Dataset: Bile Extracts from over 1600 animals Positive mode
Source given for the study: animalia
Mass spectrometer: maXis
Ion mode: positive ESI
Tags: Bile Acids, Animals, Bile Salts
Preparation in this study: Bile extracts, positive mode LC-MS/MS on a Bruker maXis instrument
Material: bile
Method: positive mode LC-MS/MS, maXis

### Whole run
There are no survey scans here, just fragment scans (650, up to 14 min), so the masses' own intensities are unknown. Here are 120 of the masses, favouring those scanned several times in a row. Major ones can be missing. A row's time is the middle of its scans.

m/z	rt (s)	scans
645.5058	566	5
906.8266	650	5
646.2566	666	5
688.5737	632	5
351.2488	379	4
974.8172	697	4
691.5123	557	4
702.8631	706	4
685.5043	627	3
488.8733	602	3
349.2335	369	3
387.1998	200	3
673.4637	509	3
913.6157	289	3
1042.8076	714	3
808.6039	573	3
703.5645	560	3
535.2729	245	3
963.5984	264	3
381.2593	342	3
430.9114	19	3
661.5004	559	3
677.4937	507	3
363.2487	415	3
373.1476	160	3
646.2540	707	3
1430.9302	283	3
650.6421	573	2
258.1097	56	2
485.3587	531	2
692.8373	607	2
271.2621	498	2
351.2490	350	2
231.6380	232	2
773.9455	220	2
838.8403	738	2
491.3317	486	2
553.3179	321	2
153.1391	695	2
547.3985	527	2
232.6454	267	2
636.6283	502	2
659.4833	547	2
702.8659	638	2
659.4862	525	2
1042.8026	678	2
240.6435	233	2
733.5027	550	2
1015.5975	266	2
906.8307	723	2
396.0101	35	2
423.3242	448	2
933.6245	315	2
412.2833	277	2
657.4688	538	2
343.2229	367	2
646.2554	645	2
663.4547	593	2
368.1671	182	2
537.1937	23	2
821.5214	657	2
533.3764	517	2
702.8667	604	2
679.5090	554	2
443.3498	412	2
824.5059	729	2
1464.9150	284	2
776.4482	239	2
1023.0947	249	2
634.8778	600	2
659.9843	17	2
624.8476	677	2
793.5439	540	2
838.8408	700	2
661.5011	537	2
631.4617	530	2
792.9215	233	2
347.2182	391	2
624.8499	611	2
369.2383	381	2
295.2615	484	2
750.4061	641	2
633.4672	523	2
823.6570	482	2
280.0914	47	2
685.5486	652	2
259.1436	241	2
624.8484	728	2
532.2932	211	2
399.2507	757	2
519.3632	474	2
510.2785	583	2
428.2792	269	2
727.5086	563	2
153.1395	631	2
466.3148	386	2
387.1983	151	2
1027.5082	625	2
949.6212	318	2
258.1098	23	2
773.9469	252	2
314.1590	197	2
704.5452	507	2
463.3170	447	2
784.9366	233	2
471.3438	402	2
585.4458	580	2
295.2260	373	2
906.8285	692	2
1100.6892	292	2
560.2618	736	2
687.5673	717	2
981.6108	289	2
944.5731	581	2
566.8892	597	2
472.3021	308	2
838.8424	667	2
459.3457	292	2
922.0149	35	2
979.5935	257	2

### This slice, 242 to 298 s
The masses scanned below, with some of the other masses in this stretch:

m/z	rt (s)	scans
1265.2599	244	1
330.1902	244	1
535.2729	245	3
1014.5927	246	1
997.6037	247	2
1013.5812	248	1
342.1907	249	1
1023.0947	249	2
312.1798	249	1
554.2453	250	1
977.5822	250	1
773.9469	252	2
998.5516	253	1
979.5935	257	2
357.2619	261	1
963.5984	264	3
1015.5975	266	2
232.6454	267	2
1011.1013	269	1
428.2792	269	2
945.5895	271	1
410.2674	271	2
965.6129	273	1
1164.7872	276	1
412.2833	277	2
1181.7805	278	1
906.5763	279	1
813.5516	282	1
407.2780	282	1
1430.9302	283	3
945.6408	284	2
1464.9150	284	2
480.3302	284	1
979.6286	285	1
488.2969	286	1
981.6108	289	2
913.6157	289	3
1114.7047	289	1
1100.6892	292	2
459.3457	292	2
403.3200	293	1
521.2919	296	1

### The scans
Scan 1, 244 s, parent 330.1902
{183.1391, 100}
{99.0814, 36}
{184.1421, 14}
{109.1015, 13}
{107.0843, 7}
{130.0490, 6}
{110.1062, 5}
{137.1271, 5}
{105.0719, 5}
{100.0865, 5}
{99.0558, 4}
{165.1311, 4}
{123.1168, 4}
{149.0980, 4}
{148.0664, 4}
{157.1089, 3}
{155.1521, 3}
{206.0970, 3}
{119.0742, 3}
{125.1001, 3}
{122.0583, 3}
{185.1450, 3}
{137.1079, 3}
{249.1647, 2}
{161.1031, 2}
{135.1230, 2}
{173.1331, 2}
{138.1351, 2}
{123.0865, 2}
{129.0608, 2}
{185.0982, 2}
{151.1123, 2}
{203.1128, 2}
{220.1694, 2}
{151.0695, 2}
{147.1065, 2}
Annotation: Tentative composition C16H28NO6+.
Fragment ions:
  m/z 99.0814 C6H11O+
  m/z 107.0843 C8H11+
  m/z 109.1015 C8H13+
  m/z 123.1168 C9H15+
  m/z 130.0490 C5H8NO3+
  m/z 183.1391 C11H19O2+

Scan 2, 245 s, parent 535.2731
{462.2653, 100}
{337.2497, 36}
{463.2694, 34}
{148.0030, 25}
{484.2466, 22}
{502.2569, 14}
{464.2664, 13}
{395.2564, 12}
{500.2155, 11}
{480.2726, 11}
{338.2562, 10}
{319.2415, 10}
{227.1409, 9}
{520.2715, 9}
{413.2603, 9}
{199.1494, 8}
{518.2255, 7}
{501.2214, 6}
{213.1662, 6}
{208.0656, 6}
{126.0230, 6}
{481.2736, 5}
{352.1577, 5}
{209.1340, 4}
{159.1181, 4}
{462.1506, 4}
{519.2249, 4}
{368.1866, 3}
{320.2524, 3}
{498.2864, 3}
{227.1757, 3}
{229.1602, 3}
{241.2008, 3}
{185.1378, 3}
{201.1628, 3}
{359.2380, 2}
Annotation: Tentative composition C27H44NaO7S+. This ion alone may not settle the call.
Fragment ions:
  m/z 199.1494 C15H19+
  m/z 213.1662 C13H25S+

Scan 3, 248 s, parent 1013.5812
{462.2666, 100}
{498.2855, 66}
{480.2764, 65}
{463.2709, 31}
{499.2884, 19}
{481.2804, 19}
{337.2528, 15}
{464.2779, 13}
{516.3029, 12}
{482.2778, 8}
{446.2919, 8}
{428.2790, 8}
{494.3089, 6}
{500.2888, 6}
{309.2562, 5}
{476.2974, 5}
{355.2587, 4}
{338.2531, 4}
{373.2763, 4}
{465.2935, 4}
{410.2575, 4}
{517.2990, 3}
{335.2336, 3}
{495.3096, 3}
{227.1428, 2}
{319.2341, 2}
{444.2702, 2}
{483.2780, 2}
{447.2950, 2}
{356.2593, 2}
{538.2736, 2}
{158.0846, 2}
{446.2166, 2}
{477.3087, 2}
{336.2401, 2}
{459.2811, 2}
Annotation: Composition C52H89N2O13S2+; not identified further. This ion alone may not settle the call.
Fragment ions:
  m/z 309.2562 C23H33+
  m/z 355.2587 C19H35N2O4+
  m/z 464.2779 C29H38NO4+

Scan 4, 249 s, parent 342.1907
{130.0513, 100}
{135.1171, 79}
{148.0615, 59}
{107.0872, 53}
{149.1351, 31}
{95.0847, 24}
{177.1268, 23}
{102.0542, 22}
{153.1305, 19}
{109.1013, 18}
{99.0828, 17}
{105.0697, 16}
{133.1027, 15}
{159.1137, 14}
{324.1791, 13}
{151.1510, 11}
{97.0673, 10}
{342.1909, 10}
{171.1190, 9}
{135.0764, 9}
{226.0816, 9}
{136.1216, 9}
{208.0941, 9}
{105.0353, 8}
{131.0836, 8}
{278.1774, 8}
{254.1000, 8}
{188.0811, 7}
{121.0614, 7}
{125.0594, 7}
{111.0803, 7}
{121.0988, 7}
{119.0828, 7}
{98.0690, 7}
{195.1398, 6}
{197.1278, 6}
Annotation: Likely formula C17H27NO6 ([M+H]+, ion C17H28NO6+).

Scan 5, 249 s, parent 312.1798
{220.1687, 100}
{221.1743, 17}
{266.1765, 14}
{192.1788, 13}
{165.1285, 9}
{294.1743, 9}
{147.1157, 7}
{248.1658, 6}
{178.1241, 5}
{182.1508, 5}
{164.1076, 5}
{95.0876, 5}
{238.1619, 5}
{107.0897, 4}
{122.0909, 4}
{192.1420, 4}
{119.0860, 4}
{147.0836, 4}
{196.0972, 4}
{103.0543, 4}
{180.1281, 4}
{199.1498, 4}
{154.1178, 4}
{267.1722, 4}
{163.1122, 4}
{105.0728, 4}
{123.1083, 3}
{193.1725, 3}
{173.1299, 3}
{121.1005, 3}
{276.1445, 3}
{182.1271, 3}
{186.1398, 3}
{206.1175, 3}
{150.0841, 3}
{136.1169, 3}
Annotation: Likely formula C16H25NO5 ([M+H]+, ion C16H26NO5+).
Fragment ions:
  m/z 147.1157 C11H15+
  m/z 164.1076 C10H14NO+
  m/z 165.1285 C11H17O+
  m/z 220.1687 C14H22NO+ loss of C2H4O4
  m/z 248.1658 C15H22NO2+ loss of CH2O2 + H2O
  m/z 266.1765 C15H24NO3+ loss of CH2O2

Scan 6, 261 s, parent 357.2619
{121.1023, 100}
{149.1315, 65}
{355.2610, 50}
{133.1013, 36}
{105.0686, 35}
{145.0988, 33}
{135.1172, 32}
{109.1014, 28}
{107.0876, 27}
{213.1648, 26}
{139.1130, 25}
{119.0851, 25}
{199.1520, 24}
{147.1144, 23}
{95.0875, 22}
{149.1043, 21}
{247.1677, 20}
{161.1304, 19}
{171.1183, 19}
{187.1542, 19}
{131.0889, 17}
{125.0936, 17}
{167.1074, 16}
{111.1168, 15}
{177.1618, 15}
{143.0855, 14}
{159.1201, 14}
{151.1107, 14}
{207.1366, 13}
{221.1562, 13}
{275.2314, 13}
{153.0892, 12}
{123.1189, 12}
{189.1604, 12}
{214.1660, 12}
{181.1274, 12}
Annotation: Tentative composition C20H37O5+. Some main peaks are unassigned, so the spectrum may be mixed.

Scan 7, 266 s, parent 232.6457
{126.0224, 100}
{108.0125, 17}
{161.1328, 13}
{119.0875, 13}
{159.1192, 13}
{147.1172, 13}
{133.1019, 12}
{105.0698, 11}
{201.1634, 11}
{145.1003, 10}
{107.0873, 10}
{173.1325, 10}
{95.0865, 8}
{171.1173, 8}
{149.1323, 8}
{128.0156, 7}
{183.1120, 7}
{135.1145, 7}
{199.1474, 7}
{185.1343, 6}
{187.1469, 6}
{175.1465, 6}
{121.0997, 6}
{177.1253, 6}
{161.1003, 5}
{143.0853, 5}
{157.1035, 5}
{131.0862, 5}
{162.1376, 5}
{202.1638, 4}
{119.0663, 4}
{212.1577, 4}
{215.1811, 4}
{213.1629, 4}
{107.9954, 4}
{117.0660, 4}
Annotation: Formula: undetermined. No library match.

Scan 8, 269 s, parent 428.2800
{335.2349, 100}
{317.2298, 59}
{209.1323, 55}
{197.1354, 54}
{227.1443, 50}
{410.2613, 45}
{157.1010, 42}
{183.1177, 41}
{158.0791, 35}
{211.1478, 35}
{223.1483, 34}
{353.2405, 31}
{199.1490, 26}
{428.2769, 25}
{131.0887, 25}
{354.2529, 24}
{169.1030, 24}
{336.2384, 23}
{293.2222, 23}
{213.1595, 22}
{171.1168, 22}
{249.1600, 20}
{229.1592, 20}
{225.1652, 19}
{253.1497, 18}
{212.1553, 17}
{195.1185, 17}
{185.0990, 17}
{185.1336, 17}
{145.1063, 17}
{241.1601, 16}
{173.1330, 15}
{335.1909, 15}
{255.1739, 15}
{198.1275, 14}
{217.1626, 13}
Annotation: Likely formula C26H41NO6 ([M+H-2H2O]+, ion C26H38NO4+).
Fragment ions:
  m/z 157.1010 C12H13+
  m/z 171.1168 C13H15+
  m/z 173.1330 C13H17+
  m/z 183.1177 C14H15+
  m/z 185.1336 C14H17+
  m/z 198.1275 C14H16N+
  m/z 199.1490 C15H19+
  m/z 209.1323 C16H17+
  m/z 211.1478 C16H19+
  m/z 223.1483 C17H19+
  m/z 225.1652 C17H21+
  m/z 227.1443 C16H19O+
  m/z 229.1592 C16H21O+
  m/z 241.1601 C17H21O+
  m/z 255.1739 C18H23O+
  m/z 335.2349 C24H31O+ loss of C2H7NO3
  m/z 428.2769 C26H38NO4+ (precursor)

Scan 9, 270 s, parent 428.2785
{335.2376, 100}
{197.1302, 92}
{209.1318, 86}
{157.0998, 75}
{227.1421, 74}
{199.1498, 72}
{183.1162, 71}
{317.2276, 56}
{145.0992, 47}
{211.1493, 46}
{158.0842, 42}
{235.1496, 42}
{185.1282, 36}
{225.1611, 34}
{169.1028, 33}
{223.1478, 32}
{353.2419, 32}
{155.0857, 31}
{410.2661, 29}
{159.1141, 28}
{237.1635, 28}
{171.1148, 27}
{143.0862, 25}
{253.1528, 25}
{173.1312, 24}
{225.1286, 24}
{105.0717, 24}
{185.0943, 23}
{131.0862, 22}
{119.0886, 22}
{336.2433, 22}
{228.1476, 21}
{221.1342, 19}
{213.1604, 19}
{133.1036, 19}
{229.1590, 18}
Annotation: Likely formula C26H41NO6 ([M+H-2H2O]+, ion C26H38NO4+).
Fragment ions:
  m/z 131.0862 C10H11+
  m/z 143.0862 C11H11+
  m/z 155.0857 C12H11+
  m/z 157.0998 C12H13+
  m/z 173.1312 C13H17+
  m/z 183.1162 C14H15+
  m/z 185.0943 C13H13O+
  m/z 209.1318 C16H17+
  m/z 211.1493 C16H19+
  m/z 223.1478 C17H19+
  m/z 225.1286 C16H17O+
  m/z 227.1421 C16H19O+
  m/z 229.1590 C16H21O+
  m/z 235.1496 C18H19+
  m/z 237.1635 C18H21+
  m/z 317.2276 C24H29+
  m/z 335.2376 C24H31O+ loss of C2H7NO3
  m/z 410.2661 C26H36NO3+ loss of H2O

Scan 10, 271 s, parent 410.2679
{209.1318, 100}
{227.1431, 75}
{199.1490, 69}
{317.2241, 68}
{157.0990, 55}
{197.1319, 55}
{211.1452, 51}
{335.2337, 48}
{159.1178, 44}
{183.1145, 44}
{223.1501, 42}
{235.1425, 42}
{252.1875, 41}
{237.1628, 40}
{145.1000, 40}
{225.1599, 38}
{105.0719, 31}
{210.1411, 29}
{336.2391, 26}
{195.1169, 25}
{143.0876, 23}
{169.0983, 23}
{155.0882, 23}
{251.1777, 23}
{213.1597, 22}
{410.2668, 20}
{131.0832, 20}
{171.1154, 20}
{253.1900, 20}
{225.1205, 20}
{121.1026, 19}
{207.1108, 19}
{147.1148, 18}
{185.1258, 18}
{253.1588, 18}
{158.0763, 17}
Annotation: Tentative composition C26H36NO3+. May be an in-source fragment.
Fragment ions:
  m/z 145.1000 C11H13+
  m/z 159.1178 C12H15+
  m/z 171.1154 C13H15+
  m/z 195.1169 C15H15+
  m/z 197.1319 C15H17+
  m/z 199.1490 C15H19+
  m/z 209.1318 C16H17+
  m/z 227.1431 C16H19O+
  m/z 237.1628 C18H21+
  m/z 251.1777 C19H23+
  m/z 253.1588 C18H21O+
  m/z 317.2241 C24H29+ loss of C2H7NO3
  m/z 335.2337 C24H31O+ loss of C2H5NO2
  m/z 410.2668 C26H36NO3+ (precursor)

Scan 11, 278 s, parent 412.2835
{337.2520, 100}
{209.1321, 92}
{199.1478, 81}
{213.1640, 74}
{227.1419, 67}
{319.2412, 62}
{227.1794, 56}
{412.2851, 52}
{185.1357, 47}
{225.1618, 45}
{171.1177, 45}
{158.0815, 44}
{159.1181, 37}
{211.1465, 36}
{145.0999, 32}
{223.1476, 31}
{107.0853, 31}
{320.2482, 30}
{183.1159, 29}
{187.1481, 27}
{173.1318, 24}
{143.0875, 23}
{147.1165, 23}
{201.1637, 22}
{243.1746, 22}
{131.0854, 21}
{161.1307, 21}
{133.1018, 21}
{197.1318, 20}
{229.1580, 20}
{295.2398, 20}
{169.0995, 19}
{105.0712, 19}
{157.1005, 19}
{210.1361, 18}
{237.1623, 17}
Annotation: Likely formula C26H41NO5 ([M+H-2H2O]+, ion C26H38NO3+).
Fragment ions:
  m/z 107.0853 C8H11+
  m/z 131.0854 C10H11+
  m/z 133.1018 C10H13+
  m/z 145.0999 C11H13+
  m/z 147.1165 C11H15+
  m/z 157.1005 C12H13+
  m/z 158.0815 C7H12NO3+
  m/z 169.0995 C13H13+
  m/z 171.1177 C13H15+
  m/z 173.1318 C13H17+
  m/z 183.1159 C14H15+
  m/z 187.1481 C14H19+
  m/z 197.1318 C15H17+
  m/z 199.1478 C15H19+
  m/z 201.1637 C15H21+
  m/z 209.1321 C16H17+
  m/z 211.1465 C16H19+
  m/z 213.1640 C16H21+
  m/z 223.1476 C17H19+
  m/z 225.1618 C17H21+
  m/z 227.1419 C16H19O+
  m/z 227.1794 C17H23+
  m/z 229.1580 C16H21O+
  m/z 237.1623 C18H21+
  m/z 243.1746 C17H23O+
  m/z 295.2398 C22H31+
  m/z 319.2412 C24H31+ loss of C2H7NO3
  m/z 337.2520 C24H33O+ loss of C2H5NO2
  m/z 412.2851 C26H38NO3+ (precursor)

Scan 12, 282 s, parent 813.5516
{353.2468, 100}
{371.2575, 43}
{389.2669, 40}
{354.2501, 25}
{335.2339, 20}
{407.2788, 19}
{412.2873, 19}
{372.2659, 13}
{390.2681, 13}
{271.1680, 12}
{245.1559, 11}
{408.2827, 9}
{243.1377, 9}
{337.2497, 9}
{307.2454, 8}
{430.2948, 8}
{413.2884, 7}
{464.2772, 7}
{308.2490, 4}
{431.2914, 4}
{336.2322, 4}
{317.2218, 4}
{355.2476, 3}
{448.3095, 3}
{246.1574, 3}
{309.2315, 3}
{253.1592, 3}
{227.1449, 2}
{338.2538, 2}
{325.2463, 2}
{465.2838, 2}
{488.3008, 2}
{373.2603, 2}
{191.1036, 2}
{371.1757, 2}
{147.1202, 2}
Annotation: Composition C48H77O10+; not identified further. Class: Steroids and steroid derivatives.
Fragment ions:
  m/z 243.1377 C16H19O2+
  m/z 271.1680 C18H23O2+
  m/z 307.2454 C16H35O5+
  m/z 335.2339 C24H31O+
  m/z 337.2497 C24H33O+
  m/z 353.2468 C24H33O2+
  m/z 371.2575 C24H35O3+
  m/z 389.2669 C24H37O4+
  m/z 407.2788 C24H39O5+
  m/z 431.2914 C30H39O2+

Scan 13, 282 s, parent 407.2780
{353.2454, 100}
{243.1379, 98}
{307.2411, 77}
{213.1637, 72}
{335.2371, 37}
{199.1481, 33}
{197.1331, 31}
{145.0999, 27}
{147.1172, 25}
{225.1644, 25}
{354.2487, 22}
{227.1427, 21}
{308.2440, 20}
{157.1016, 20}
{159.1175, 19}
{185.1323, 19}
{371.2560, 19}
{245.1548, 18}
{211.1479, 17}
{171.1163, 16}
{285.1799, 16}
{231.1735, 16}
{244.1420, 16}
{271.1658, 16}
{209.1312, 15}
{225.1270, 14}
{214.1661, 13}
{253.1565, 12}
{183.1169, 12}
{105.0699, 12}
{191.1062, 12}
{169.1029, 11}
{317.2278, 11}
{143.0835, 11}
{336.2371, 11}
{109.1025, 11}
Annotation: Neutral formula C24H38O5 ([M+H]+); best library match 3-alpha-7-beta-12-keto, SMILES C1C(=O)C2(C)C(C(C)CCC(=O)O)CCC2C2C(O)CC3CC(O)CCC3(C)C12.
Fragment ions:
  m/z 105.0699 C8H9+
  m/z 145.0999 C11H13+
  m/z 147.1172 C11H15+
  m/z 157.1016 C12H13+
  m/z 159.1175 C12H15+
  m/z 171.1163 C13H15+
  m/z 183.1169 C14H15+
  m/z 185.1323 C14H17+
  m/z 191.1062 C12H15O2+
  m/z 197.1331 C15H17+
  m/z 199.1481 C15H19+
  m/z 209.1312 C16H17+
  m/z 211.1479 C16H19+
  m/z 213.1637 C16H21+
  m/z 231.1735 C16H23O+
  m/z 245.1548 C16H21O2+
  m/z 307.2411 C23H31+
  m/z 317.2278 C24H29+
  m/z 335.2371 C24H31O+
  m/z 353.2454 C24H33O2+ loss of 3 H2O
  m/z 371.2560 C24H35O3+ loss of 2 H2O

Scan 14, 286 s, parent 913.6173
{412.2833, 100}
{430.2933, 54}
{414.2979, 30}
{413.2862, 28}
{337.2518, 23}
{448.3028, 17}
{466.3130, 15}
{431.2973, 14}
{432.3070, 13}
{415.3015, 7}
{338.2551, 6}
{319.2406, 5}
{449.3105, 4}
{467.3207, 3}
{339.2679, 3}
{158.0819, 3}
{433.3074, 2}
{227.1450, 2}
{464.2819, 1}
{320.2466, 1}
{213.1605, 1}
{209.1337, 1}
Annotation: Tentatively CC(CCC(=O)NCC(=O)OC1CCC2(C)C(C1)CC(O)C1C2CC(O)C2(C)C(C(C)CCC(=O)NCC(=O)O)CCC12)C1CCC2C3C(O)CC4CC(O)CCC4(C)C3CC(O)C12C (C52H84N2O11, [M+H]+).
Fragment ions:
  m/z 319.2406 C24H31+
  m/z 337.2518 C24H33O+
  m/z 412.2833 C26H38NO3+
  m/z 414.2979 C26H40NO3+
  m/z 430.2933 C26H40NO4+
Candidates for C52H84N2O11 [M+H]+, with the chance of each:
  CC(CCC(=O)NCC(=O)OC1CCC2(C)C(C1)CC(O)C1C2CC(O)C2(C)C(C(C)CCC(=O)NCC(=O)O)CCC12)C1CCC2C3C(O)CC4CC(O)CCC4(C)C3CC(O)C12C, p=0.52
  none of these, p=0.48

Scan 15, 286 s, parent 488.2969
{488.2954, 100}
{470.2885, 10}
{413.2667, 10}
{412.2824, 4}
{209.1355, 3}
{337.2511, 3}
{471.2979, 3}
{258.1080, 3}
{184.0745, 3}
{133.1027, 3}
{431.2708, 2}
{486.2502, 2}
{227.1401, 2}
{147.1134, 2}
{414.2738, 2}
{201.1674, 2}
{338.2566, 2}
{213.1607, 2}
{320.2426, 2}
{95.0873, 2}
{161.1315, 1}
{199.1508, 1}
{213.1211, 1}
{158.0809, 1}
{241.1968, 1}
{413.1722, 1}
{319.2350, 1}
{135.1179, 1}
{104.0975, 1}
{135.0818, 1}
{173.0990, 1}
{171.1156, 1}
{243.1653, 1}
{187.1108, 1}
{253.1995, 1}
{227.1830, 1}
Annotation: glycocholic acid, CC(CCC(=O)NCC(=O)O)C1CCC2C3C(O)CC4CC(O)CCC4(C)C3CC(O)C12C or a close isomer (C26H43NO6, [M+Na]+).
Fragment ions:
  m/z 135.1179 C10H15+
  m/z 158.0809 C7H12NO3+
  m/z 161.1315 C12H17+
  m/z 187.1108 C13H15O+
  m/z 227.1401 C14H20NaO+
  m/z 241.1968 C18H25+
  m/z 258.1080 C13H17NNaO3+
  m/z 320.2426 C16H34NO5+
  m/z 413.2667 C24H38NaO4+ loss of C2H5NO2
  m/z 470.2885 C26H41NNaO5+ loss of H2O
  m/z 488.2954 C26H43NNaO6+ (precursor)
Candidates for C26H43NO6 [M+Na]+, with the chance of each:
  glycocholic acid, CC(CCC(=O)NCC(=O)O)C1CCC2C3C(O)CC4CC(O)CCC4(C)C3CC(O)C12C, p=0.20
  CC(CCC(=O)NCC(=O)O)C1CCC2C3(O)CCC4CC(O)CCC4(C)C3CC(O)C12C, p=0.09
  glycohyocholic acid, CC(CCC(=O)NCC(=O)O)C1CCC2C3C(O)C(O)C4CC(O)CCC4(C)C3CCC12C, p=0.05
  CC(CCC(=O)NCC(=O)O)C1CCC2C3CC(O)C4CC(O)CCC4(C)C3CC(O)C12C, p=0.04
  none of these, p=0.62

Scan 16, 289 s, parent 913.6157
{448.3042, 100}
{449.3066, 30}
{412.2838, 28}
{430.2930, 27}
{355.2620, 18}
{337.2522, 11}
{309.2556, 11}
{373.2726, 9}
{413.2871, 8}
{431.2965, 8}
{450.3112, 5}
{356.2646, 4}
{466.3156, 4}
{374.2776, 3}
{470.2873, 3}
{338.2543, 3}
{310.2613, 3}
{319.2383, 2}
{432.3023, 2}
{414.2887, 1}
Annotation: Tentative composition C52H85N2O11+. A better scan would help confirm this.
Fragment ions:
  m/z 337.2522 C24H33O+
  m/z 355.2620 C24H35O2+
  m/z 373.2726 C24H37O3+
  m/z 412.2838 C26H38NO3+
  m/z 430.2930 C26H40NO4+
  m/z 448.3042 C26H42NO5+
Candidates for C52H84N2O11 [M+H]+, with the chance of each:
  CC(CCC(=O)NCC(=O)OC1CCC2(C)C(C1)CC(O)C1C2CC(O)C2(C)C(C(C)CCC(=O)NCC(=O)O)CCC12)C1CCC2C3C(O)CC4CC(O)CCC4(C)C3CC(O)C12C, p=0.32
  none of these, p=0.68

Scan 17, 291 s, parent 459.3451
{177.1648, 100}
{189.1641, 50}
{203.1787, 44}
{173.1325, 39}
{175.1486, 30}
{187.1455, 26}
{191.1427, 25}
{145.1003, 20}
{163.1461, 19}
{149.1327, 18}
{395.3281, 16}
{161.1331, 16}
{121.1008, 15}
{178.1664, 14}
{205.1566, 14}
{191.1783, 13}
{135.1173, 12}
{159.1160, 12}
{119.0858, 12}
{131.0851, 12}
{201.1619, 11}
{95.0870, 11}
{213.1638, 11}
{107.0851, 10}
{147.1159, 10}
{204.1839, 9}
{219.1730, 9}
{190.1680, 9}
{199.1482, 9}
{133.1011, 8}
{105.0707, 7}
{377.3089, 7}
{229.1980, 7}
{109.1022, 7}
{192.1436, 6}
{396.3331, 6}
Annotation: Likely formula C29H46O4 ([M+H]+, ion C29H47O4+).
Fragment ions:
  m/z 105.0707 C8H9+
  m/z 107.0851 C8H11+
  m/z 109.1022 C8H13+
  m/z 119.0858 C9H11+
  m/z 121.1008 C9H13+
  m/z 131.0851 C10H11+
  m/z 133.1011 C10H13+
  m/z 135.1173 C10H15+
  m/z 145.1003 C11H13+
  m/z 147.1159 C11H15+
  m/z 149.1327 C11H17+
  m/z 159.1160 C12H15+
  m/z 161.1331 C12H17+
  m/z 173.1325 C13H17+
  m/z 175.1486 C13H19+
  m/z 177.1648 C13H21+
  m/z 189.1641 C14H21+
  m/z 191.1427 C13H19O+
  m/z 191.1783 C14H23+
  m/z 199.1482 C15H19+
  m/z 201.1619 C15H21+
  m/z 203.1787 C15H23+
  m/z 213.1638 C16H21+
  m/z 219.1730 C15H23O+
  m/z 395.3281 C28H43O+ loss of CH2O2 + H2O

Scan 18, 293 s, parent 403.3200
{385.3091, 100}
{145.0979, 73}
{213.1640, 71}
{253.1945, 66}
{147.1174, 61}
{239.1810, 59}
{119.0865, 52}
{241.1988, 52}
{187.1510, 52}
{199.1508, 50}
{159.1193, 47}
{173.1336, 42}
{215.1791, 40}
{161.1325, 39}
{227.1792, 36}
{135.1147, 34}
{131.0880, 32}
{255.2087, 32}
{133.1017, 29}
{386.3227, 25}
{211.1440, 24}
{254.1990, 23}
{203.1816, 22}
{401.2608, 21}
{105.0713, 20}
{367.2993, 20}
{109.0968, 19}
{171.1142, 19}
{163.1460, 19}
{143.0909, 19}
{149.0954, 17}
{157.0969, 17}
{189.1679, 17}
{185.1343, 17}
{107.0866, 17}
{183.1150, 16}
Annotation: [M+H-2H2O]+ of C26H46O5; probably CC(CCC(O)CCO)C1CCC2C3C(O)CC4CC(O)CCC4(C)C3CC(O)C12C or a near isomer. Some main peaks are unassigned, so the spectrum may be mixed.

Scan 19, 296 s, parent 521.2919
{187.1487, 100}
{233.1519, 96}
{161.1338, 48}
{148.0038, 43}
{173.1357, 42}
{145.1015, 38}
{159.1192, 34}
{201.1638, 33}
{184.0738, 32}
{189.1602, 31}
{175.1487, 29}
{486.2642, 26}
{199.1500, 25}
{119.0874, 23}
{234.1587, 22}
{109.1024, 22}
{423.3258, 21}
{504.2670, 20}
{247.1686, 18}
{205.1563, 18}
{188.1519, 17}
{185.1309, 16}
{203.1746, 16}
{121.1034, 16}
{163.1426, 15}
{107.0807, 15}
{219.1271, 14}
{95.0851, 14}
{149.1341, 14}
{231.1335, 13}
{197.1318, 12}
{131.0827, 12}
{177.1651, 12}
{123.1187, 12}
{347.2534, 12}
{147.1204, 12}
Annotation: Losses from the precursor: NH3 to 504.2670. Small ions: 163.1426 C7H19N2O2+, 145.1015 C11H13+, 109.1024 C8H13+, 107.0807 C3H11N2O2+, 95.0851 C7H11+. Formula: undetermined. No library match.

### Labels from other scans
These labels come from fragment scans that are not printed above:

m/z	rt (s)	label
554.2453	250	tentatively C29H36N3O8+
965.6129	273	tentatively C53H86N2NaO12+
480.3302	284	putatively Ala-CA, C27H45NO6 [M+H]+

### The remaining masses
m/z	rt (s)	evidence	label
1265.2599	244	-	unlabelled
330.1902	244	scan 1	tentatively C16H28NO6+
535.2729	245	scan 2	tentatively C27H44NaO7S+
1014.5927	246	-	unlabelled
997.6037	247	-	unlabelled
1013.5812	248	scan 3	probably C52H89N2O13S2+
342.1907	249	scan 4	probably C17H27NO6 [M+H]+
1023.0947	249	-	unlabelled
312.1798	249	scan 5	probably C16H25NO5 [M+H]+
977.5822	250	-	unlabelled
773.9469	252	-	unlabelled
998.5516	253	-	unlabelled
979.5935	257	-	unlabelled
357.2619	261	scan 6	tentatively C20H37O5+ (the spectrum may be mixed)
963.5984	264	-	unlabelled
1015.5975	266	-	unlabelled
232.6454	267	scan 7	unlabelled
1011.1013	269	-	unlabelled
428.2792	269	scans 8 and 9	probably C26H41NO6 [M+H-2H2O]+
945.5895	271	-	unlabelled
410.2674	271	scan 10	tentatively C26H36NO3+
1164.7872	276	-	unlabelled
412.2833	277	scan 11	probably C26H41NO5 [M+H-2H2O]+
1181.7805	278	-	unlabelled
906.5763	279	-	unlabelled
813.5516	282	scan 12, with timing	probably [2M+H]+ of the molecule that gives 407.2780 (putatively 3-alpha-7-beta-12-keto)
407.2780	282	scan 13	putatively 3-alpha-7-beta-12-keto, C24H38O5 [M+H]+
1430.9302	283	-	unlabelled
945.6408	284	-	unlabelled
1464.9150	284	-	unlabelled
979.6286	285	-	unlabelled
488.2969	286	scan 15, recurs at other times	glycocholic acid or an isomer, C26H43NO6 [M+Na]+ (perhaps background, or a peak's tail)
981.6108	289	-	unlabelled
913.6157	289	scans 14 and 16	tentatively CC(CCC(=O)NCC(=O)OC1CCC2(C)C(C1)CC(O)C1C2CC(O)C2(C)C(C(C)CCC(=O)NCC(=O)O)CCC12)C1CCC2C3C(O)CC4CC(O)CCC4(C)C3CC(O)C12C, C52H84N2O11 [M+H]+
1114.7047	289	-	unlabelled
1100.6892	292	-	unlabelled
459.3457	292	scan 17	probably C29H46O4 [M+H]+
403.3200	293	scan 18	likely CC(CCC(O)CCO)C1CCC2C3C(O)CC4CC(O)CCC4(C)C3CC(O)C12C or an isomer, C26H46O5 [M+H-2H2O]+ (the spectrum may be mixed)
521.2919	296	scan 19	unlabelled

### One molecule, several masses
- At 282 s, 2 masses probably come from one molecule, putatively 3-alpha-7-beta-12-keto (C24H38O5): 407.2780 [M+H]+ and 813.5516 [2M+H]+.